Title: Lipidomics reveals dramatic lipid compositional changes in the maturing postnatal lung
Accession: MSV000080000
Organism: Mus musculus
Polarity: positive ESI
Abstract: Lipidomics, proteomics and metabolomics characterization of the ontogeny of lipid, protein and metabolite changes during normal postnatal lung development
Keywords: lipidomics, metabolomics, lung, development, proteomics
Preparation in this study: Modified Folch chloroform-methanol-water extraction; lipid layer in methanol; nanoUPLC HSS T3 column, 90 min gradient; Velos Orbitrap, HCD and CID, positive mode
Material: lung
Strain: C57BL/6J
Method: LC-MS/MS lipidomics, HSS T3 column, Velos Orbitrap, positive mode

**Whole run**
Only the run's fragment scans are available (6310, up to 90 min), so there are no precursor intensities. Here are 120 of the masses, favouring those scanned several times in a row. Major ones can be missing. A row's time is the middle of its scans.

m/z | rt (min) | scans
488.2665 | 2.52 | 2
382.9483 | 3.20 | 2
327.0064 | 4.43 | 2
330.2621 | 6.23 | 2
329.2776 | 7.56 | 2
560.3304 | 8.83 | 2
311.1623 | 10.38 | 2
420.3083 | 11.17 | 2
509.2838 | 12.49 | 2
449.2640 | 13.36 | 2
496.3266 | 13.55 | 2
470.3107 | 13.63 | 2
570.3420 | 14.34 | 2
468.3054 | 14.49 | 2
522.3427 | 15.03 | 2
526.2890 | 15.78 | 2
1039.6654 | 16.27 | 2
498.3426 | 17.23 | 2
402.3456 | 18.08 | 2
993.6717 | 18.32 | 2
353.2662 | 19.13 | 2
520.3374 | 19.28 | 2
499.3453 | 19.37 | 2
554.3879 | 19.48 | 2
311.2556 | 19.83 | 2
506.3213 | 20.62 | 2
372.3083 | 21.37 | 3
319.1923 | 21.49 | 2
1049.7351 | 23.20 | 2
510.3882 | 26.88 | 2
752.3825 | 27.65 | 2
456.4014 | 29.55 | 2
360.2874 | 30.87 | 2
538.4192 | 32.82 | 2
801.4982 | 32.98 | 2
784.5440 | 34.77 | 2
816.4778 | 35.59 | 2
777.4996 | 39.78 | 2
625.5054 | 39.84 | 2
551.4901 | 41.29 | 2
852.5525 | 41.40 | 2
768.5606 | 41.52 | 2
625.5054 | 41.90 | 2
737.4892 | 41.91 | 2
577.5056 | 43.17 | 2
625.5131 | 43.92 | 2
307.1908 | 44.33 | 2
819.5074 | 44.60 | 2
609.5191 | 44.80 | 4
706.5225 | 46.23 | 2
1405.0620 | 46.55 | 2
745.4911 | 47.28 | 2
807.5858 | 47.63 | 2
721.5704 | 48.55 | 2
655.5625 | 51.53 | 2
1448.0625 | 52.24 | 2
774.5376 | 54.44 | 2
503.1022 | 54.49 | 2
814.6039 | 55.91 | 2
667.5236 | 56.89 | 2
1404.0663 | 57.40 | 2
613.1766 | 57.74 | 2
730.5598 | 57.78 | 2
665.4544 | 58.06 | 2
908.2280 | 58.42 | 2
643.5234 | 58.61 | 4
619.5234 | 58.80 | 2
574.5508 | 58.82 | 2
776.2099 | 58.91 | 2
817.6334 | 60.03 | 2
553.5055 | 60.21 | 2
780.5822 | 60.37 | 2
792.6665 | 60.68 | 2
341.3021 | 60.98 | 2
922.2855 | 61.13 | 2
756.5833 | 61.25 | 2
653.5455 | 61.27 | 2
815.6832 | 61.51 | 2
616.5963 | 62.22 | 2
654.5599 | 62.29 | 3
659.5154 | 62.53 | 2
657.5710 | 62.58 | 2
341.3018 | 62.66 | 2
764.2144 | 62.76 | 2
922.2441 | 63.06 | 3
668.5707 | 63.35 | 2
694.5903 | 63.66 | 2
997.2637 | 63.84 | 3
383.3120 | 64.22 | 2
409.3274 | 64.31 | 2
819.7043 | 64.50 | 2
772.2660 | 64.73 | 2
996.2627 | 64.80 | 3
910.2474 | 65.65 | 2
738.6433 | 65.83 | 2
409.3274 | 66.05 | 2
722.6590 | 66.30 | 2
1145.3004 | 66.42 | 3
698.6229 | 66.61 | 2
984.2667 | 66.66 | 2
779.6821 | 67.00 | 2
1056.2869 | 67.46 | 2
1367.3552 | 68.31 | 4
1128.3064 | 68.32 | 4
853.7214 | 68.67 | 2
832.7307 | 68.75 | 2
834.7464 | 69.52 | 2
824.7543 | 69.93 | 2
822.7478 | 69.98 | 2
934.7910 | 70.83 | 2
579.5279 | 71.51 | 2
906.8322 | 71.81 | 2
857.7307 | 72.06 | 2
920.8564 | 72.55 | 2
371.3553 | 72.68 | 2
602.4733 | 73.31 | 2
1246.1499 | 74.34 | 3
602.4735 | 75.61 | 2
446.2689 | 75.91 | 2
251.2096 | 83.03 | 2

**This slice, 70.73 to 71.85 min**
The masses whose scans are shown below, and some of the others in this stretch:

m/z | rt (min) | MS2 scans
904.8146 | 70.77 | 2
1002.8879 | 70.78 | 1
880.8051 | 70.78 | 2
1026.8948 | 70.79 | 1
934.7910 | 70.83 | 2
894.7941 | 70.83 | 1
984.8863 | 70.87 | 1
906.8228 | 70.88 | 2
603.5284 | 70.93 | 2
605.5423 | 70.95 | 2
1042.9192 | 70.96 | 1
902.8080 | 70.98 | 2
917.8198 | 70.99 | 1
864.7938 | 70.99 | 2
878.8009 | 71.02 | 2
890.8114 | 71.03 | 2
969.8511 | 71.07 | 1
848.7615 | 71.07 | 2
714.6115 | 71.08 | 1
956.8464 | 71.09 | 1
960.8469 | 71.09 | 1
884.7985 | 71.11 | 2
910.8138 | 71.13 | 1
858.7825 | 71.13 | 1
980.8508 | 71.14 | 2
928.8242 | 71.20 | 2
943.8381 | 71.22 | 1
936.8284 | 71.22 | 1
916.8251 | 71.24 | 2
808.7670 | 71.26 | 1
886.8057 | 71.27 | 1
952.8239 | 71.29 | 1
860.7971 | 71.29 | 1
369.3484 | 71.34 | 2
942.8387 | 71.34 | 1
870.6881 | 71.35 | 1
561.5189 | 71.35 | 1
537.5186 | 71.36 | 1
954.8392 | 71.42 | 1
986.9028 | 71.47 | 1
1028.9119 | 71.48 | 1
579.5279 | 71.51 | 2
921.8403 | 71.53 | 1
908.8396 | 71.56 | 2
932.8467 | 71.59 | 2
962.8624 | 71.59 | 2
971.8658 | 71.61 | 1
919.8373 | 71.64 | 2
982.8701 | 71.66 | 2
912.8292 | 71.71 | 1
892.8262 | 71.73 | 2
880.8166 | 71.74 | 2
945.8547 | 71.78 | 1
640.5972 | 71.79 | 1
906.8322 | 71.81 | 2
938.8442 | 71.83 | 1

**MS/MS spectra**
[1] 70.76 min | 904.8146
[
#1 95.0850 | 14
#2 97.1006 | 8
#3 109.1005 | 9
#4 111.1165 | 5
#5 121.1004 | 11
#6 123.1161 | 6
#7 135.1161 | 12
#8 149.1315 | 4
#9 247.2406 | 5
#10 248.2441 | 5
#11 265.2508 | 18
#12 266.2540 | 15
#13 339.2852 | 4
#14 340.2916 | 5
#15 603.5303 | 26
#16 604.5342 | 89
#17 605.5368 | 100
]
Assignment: Best ion formula, uncertain: C57H108NO6+. What was isolated is the M+2 isotope of that ion.

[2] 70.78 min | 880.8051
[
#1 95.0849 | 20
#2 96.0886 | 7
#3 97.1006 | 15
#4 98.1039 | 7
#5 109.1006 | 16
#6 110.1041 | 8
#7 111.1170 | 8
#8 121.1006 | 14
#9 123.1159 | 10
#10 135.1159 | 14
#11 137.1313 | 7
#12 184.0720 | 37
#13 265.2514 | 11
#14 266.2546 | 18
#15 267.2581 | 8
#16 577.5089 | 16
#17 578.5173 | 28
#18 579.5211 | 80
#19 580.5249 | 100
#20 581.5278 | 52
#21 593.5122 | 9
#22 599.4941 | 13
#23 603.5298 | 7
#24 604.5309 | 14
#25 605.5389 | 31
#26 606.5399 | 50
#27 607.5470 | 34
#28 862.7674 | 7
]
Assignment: By mass alone: 137.1313 C10H17+, 135.1159 C10H15+, 123.1159 C9H15+, 121.1006 C9H13+, 111.1170 C8H15+, 109.1006 C8H13+, 97.1006 C7H13+, 95.0849 C7H11+.

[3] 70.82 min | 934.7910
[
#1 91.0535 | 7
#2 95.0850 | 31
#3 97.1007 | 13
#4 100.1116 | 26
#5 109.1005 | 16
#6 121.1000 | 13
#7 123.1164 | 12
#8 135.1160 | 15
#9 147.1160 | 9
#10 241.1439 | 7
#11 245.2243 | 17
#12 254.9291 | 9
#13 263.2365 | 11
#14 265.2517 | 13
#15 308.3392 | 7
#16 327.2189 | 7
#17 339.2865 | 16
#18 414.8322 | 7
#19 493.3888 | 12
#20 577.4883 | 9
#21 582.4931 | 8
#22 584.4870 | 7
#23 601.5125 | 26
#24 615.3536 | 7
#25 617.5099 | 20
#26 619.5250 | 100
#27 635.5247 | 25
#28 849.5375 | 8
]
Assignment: By mass alone: 147.1160 C11H15+, 135.1160 C10H15+, 123.1164 C9H15+, 121.1000 C9H13+, 109.1005 C8H13+, 100.1116 C6H14N+, 97.1007 C7H13+, 95.0850 C7H11+, 91.0535 C7H7+.

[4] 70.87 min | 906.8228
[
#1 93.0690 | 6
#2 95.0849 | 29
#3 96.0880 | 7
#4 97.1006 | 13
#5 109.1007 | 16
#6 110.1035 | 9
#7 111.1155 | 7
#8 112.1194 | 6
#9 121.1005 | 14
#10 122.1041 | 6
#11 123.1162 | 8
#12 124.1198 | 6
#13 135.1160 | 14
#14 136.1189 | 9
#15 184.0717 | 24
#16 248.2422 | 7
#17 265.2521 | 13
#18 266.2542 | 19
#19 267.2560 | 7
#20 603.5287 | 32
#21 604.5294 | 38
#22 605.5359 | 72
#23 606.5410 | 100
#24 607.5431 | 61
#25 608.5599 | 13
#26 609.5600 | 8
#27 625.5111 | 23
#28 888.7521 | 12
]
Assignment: By mass alone: 135.1160 C10H15+, 123.1162 C9H15+, 121.1005 C9H13+, 111.1155 C8H15+, 109.1007 C8H13+, 97.1006 C7H13+, 95.0849 C7H11+, 93.0690 C7H9+.

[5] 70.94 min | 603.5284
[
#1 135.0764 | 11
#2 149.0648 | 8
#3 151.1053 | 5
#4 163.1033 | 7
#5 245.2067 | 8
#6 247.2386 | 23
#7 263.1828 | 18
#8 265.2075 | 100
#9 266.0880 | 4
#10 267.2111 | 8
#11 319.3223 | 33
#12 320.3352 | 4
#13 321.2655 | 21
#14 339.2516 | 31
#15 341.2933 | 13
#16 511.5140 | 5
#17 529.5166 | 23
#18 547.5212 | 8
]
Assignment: Composition C39H71O4+; not identified further. This scan alone may not settle the call. Some main peaks are unassigned, so the spectrum may be mixed.

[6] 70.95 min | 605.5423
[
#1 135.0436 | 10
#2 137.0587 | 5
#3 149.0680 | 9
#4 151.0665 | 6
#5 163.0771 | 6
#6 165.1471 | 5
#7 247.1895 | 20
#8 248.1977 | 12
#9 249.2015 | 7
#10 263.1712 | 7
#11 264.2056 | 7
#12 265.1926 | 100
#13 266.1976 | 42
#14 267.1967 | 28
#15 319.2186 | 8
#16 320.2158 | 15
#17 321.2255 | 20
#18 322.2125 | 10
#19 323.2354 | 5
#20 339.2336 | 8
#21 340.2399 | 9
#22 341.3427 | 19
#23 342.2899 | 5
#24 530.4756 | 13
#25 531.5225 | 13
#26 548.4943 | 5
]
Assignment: Composition C39H73O4+; not identified further. This scan alone may not settle the call.

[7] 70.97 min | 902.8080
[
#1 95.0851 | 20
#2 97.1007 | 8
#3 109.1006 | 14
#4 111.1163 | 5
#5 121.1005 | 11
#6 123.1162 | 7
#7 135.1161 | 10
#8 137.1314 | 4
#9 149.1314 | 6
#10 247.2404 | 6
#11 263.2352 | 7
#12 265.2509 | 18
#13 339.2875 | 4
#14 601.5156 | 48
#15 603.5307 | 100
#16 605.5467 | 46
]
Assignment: triacylglycerol; TG 54:3; C57H104O6; [M+NH4]+. Sum composition; the individual chains are not resolved.
Peaks:
605.5467 C39H73O4+
603.5307 C39H71O4+
601.5156 C39H69O4+
339.2875 C21H39O3+
265.2509 C18H33O+
263.2352 C18H31O+
247.2404 C18H31+
149.1314 C11H17+
137.1314 C10H17+
135.1161 C10H15+
123.1162 C9H15+
121.1005 C9H13+
111.1163 C8H15+
109.1006 C8H13+
97.1007 C7H13+
95.0851 C7H11+

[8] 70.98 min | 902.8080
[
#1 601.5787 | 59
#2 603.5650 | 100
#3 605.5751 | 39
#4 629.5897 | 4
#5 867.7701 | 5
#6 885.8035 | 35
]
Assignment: Composition C57H108NO6+; not identified further. Class: Glycerolipids. This scan alone may not settle the call.
Peaks:
603.5650 C40H75O3+
601.5787 C40H75NO2+•

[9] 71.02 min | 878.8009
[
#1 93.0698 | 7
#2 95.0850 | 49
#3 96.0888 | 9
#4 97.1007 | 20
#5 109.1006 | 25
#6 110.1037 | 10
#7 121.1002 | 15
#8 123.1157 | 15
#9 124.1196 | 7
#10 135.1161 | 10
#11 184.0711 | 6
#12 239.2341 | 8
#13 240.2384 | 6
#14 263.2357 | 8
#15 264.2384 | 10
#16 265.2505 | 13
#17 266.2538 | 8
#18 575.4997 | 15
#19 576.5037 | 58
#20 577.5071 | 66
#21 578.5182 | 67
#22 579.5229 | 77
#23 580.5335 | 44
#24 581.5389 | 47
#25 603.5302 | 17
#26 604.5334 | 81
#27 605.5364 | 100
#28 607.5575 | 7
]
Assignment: Composition C55H106NO6+; not identified further. What was isolated is the M+2 isotope of that ion.

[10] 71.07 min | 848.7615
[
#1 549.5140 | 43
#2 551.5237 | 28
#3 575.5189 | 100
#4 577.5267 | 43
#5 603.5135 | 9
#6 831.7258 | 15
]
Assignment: Composition C53H102NO6+; not identified further. Class: Glycerolipids. This scan alone may not settle the call.
Peaks:
575.5189 C34H71O6+

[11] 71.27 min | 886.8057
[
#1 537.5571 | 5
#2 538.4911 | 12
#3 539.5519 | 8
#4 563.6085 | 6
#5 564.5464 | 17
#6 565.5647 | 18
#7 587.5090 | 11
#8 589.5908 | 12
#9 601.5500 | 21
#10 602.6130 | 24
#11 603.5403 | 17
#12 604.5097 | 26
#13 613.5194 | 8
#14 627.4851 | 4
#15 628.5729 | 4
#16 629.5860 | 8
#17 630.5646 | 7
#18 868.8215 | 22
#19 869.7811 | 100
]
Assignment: Best ion formula, uncertain: C57H106NO5+. What was isolated is the M+2 isotope of that ion.

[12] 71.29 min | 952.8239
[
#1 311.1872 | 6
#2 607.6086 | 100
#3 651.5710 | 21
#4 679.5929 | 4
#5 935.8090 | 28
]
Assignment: Composition C61H110NO6+; not identified further. This scan alone may not settle the call.

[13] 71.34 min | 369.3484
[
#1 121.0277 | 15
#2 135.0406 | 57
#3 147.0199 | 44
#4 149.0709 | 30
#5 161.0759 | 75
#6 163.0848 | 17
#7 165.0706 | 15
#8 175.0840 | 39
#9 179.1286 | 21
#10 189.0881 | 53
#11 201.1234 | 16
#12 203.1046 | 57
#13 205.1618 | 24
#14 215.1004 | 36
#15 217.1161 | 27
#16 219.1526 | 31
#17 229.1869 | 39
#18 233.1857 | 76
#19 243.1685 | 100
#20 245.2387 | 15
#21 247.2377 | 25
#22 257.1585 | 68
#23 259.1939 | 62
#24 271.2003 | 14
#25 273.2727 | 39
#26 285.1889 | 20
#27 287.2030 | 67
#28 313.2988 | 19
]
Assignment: Composition C27H45+; not identified further. This scan alone may not settle the call. Some main peaks are unassigned, so the spectrum may be mixed.

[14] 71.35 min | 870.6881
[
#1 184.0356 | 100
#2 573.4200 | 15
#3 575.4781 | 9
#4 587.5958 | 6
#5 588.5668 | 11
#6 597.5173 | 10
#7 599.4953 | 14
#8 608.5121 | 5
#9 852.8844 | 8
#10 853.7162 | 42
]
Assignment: Best ion formula, uncertain: C50H97NO8P+.
Peaks:
608.5121 C37H71NO3P+
588.5668 C39H74NO2+
575.4781 C33H68O5P+
184.0356 C4H11NO5P+

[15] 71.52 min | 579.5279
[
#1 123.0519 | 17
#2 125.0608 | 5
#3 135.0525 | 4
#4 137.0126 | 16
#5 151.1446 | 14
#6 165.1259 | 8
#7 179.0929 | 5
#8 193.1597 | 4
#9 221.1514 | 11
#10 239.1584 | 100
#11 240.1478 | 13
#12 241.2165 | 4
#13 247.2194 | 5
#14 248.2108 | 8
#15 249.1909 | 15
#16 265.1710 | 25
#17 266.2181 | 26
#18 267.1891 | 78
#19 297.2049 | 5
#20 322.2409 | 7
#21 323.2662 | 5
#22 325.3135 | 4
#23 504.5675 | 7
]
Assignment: Composition C37H71O4+; not identified further. This scan alone may not settle the call.

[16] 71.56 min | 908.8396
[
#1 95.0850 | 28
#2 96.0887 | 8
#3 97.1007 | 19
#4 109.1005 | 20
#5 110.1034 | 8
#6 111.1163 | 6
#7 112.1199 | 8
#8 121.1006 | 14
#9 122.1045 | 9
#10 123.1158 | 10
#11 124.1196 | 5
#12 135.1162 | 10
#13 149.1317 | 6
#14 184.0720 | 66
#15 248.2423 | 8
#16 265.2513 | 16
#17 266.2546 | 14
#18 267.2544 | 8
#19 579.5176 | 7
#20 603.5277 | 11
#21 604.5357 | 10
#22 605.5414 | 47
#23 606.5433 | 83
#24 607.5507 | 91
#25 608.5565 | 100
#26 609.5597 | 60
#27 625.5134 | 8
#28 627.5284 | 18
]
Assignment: By mass alone: 149.1317 C11H17+, 135.1162 C10H15+, 123.1158 C9H15+, 121.1006 C9H13+, 111.1163 C8H15+, 109.1005 C8H13+, 97.1007 C7H13+, 95.0850 C7H11+.

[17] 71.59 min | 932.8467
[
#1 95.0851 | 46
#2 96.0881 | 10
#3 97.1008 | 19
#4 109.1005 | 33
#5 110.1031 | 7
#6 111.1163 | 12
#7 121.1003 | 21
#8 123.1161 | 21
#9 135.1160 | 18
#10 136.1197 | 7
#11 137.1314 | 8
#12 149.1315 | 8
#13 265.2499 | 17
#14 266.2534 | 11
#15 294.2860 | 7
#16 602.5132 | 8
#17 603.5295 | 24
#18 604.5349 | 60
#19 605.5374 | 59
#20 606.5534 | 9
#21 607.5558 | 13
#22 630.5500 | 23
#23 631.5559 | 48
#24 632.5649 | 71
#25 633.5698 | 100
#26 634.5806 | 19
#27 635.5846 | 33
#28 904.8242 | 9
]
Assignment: By mass alone: 149.1315 C11H17+, 137.1314 C10H17+, 135.1160 C10H15+, 123.1161 C9H15+, 121.1003 C9H13+, 111.1163 C8H15+, 109.1005 C8H13+, 97.1008 C7H13+, 95.0851 C7H11+.

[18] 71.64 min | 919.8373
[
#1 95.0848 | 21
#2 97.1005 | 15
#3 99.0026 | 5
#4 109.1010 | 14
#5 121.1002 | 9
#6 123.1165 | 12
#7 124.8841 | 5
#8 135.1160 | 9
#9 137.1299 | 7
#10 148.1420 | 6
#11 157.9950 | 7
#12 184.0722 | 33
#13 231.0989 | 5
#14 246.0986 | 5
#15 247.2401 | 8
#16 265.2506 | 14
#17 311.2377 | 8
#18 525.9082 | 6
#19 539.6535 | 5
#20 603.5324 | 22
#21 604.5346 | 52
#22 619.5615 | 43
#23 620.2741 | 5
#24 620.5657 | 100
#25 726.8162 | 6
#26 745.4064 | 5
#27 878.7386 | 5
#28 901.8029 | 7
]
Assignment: By mass alone: 135.1160 C10H15+, 123.1165 C9H15+, 121.1002 C9H13+, 109.1010 C8H13+, 97.1005 C7H13+, 95.0848 C7H11+.

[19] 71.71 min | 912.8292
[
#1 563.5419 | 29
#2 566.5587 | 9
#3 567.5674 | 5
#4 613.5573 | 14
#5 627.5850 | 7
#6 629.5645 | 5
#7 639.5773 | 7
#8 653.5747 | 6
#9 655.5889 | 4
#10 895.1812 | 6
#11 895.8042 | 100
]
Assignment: Best ion formula, uncertain: C59H110NO5+.
Peaks:
895.8042 C59H107O5+ (loss of NH3)
567.5674 C37H75O3+
563.5419 C40H69N+•

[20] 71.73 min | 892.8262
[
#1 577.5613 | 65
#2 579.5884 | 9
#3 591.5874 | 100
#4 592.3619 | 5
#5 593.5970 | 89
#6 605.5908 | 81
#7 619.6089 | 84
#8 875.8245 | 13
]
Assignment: Composition C56H110NO6+; not identified further. This scan alone may not settle the call.

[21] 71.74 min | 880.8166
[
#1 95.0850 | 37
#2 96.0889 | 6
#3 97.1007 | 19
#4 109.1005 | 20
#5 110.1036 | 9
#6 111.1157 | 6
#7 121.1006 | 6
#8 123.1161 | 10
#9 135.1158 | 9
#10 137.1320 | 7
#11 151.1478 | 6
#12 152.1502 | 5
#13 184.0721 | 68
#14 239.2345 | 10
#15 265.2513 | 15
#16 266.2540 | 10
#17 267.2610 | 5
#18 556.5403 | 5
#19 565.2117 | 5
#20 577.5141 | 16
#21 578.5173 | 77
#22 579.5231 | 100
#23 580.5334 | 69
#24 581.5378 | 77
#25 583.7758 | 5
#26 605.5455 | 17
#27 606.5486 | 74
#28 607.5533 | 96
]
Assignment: By mass alone: 151.1478 C11H19+, 137.1320 C10H17+, 135.1158 C10H15+, 123.1161 C9H15+, 121.1006 C9H13+, 111.1157 C8H15+, 109.1005 C8H13+, 97.1007 C7H13+, 95.0850 C7H11+.

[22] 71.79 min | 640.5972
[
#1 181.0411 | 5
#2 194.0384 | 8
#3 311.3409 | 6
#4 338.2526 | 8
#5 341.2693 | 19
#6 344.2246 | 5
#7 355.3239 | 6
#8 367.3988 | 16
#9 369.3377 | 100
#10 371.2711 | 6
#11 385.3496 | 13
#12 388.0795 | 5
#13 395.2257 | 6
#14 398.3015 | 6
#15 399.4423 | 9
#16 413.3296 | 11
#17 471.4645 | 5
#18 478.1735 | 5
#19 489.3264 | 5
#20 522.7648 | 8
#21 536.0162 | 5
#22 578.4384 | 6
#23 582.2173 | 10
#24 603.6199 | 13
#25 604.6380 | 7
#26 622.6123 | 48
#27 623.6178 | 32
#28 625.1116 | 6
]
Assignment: Best ion formula, uncertain: C43H78NO2+.

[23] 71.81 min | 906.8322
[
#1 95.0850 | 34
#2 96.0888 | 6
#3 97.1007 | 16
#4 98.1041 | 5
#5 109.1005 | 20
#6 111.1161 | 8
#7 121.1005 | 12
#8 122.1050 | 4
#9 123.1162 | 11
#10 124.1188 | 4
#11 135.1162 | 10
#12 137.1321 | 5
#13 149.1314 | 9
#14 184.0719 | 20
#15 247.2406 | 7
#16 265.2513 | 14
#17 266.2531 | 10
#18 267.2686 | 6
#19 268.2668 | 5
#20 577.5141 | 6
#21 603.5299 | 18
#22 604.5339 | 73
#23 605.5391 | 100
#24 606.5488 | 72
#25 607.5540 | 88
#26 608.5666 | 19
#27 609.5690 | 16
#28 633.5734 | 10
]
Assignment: Composition C57H110NO6+; not identified further. What was isolated is the M+2 isotope of that ion.

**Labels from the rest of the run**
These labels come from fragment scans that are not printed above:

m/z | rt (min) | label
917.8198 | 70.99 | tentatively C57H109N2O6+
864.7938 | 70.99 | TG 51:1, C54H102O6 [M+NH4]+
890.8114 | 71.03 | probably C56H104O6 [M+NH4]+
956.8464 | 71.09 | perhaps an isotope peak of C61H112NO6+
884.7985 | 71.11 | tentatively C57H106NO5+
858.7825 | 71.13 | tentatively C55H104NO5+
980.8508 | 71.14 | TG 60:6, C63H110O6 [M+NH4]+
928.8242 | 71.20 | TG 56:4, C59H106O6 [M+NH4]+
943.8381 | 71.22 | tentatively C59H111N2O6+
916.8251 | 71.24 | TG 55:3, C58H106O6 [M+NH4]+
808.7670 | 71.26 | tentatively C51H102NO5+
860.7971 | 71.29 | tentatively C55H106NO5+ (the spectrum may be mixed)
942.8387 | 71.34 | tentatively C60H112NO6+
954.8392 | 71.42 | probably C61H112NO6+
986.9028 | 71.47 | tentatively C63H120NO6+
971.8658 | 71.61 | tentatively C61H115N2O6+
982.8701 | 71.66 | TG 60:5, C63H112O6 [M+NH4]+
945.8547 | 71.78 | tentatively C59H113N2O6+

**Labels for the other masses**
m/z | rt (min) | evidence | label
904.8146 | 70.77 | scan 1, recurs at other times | perhaps an isotope peak of C57H108NO6+ (perhaps background, or a peak's tail)
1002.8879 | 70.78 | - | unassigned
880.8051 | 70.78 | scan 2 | unassigned
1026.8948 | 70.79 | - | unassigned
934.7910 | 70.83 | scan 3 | unassigned
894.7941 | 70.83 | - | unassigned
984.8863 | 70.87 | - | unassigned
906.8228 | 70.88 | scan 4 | unassigned
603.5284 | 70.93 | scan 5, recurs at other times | probably C39H71O4+ (the spectrum may be mixed) (perhaps background, or a peak's tail)
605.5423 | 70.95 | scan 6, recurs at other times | probably C39H73O4+ (perhaps background, or a peak's tail)
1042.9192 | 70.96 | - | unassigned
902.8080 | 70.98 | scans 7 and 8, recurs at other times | TG 54:3, C57H104O6 [M+NH4]+ (perhaps background, or a peak's tail)
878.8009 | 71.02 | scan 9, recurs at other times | perhaps an isotope peak of C55H106NO6+ (perhaps background, or a peak's tail)
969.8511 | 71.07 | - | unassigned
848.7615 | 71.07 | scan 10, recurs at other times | probably C53H102NO6+ (perhaps background, or a peak's tail)
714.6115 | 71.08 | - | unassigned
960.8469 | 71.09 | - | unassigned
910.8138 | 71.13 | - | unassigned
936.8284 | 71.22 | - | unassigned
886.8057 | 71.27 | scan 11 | perhaps an isotope peak of C57H106NO5+
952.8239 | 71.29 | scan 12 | probably C61H110NO6+
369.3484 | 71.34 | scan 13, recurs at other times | probably C27H45+ (the spectrum may be mixed) (perhaps background, or a peak's tail)
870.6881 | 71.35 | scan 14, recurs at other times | tentatively C50H97NO8P+ (perhaps background, or a peak's tail)
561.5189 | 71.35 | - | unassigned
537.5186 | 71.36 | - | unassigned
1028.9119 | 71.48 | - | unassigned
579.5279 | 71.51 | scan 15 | probably C37H71O4+
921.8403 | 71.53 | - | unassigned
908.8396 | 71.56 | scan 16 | unassigned
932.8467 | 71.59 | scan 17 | unassigned
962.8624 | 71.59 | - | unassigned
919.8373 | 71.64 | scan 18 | unassigned
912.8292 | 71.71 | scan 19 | tentatively C59H110NO5+
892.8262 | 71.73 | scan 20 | probably C56H110NO6+
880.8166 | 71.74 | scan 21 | unassigned
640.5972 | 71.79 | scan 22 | tentatively C43H78NO2+
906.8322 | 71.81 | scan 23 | perhaps an isotope peak of C57H110NO6+
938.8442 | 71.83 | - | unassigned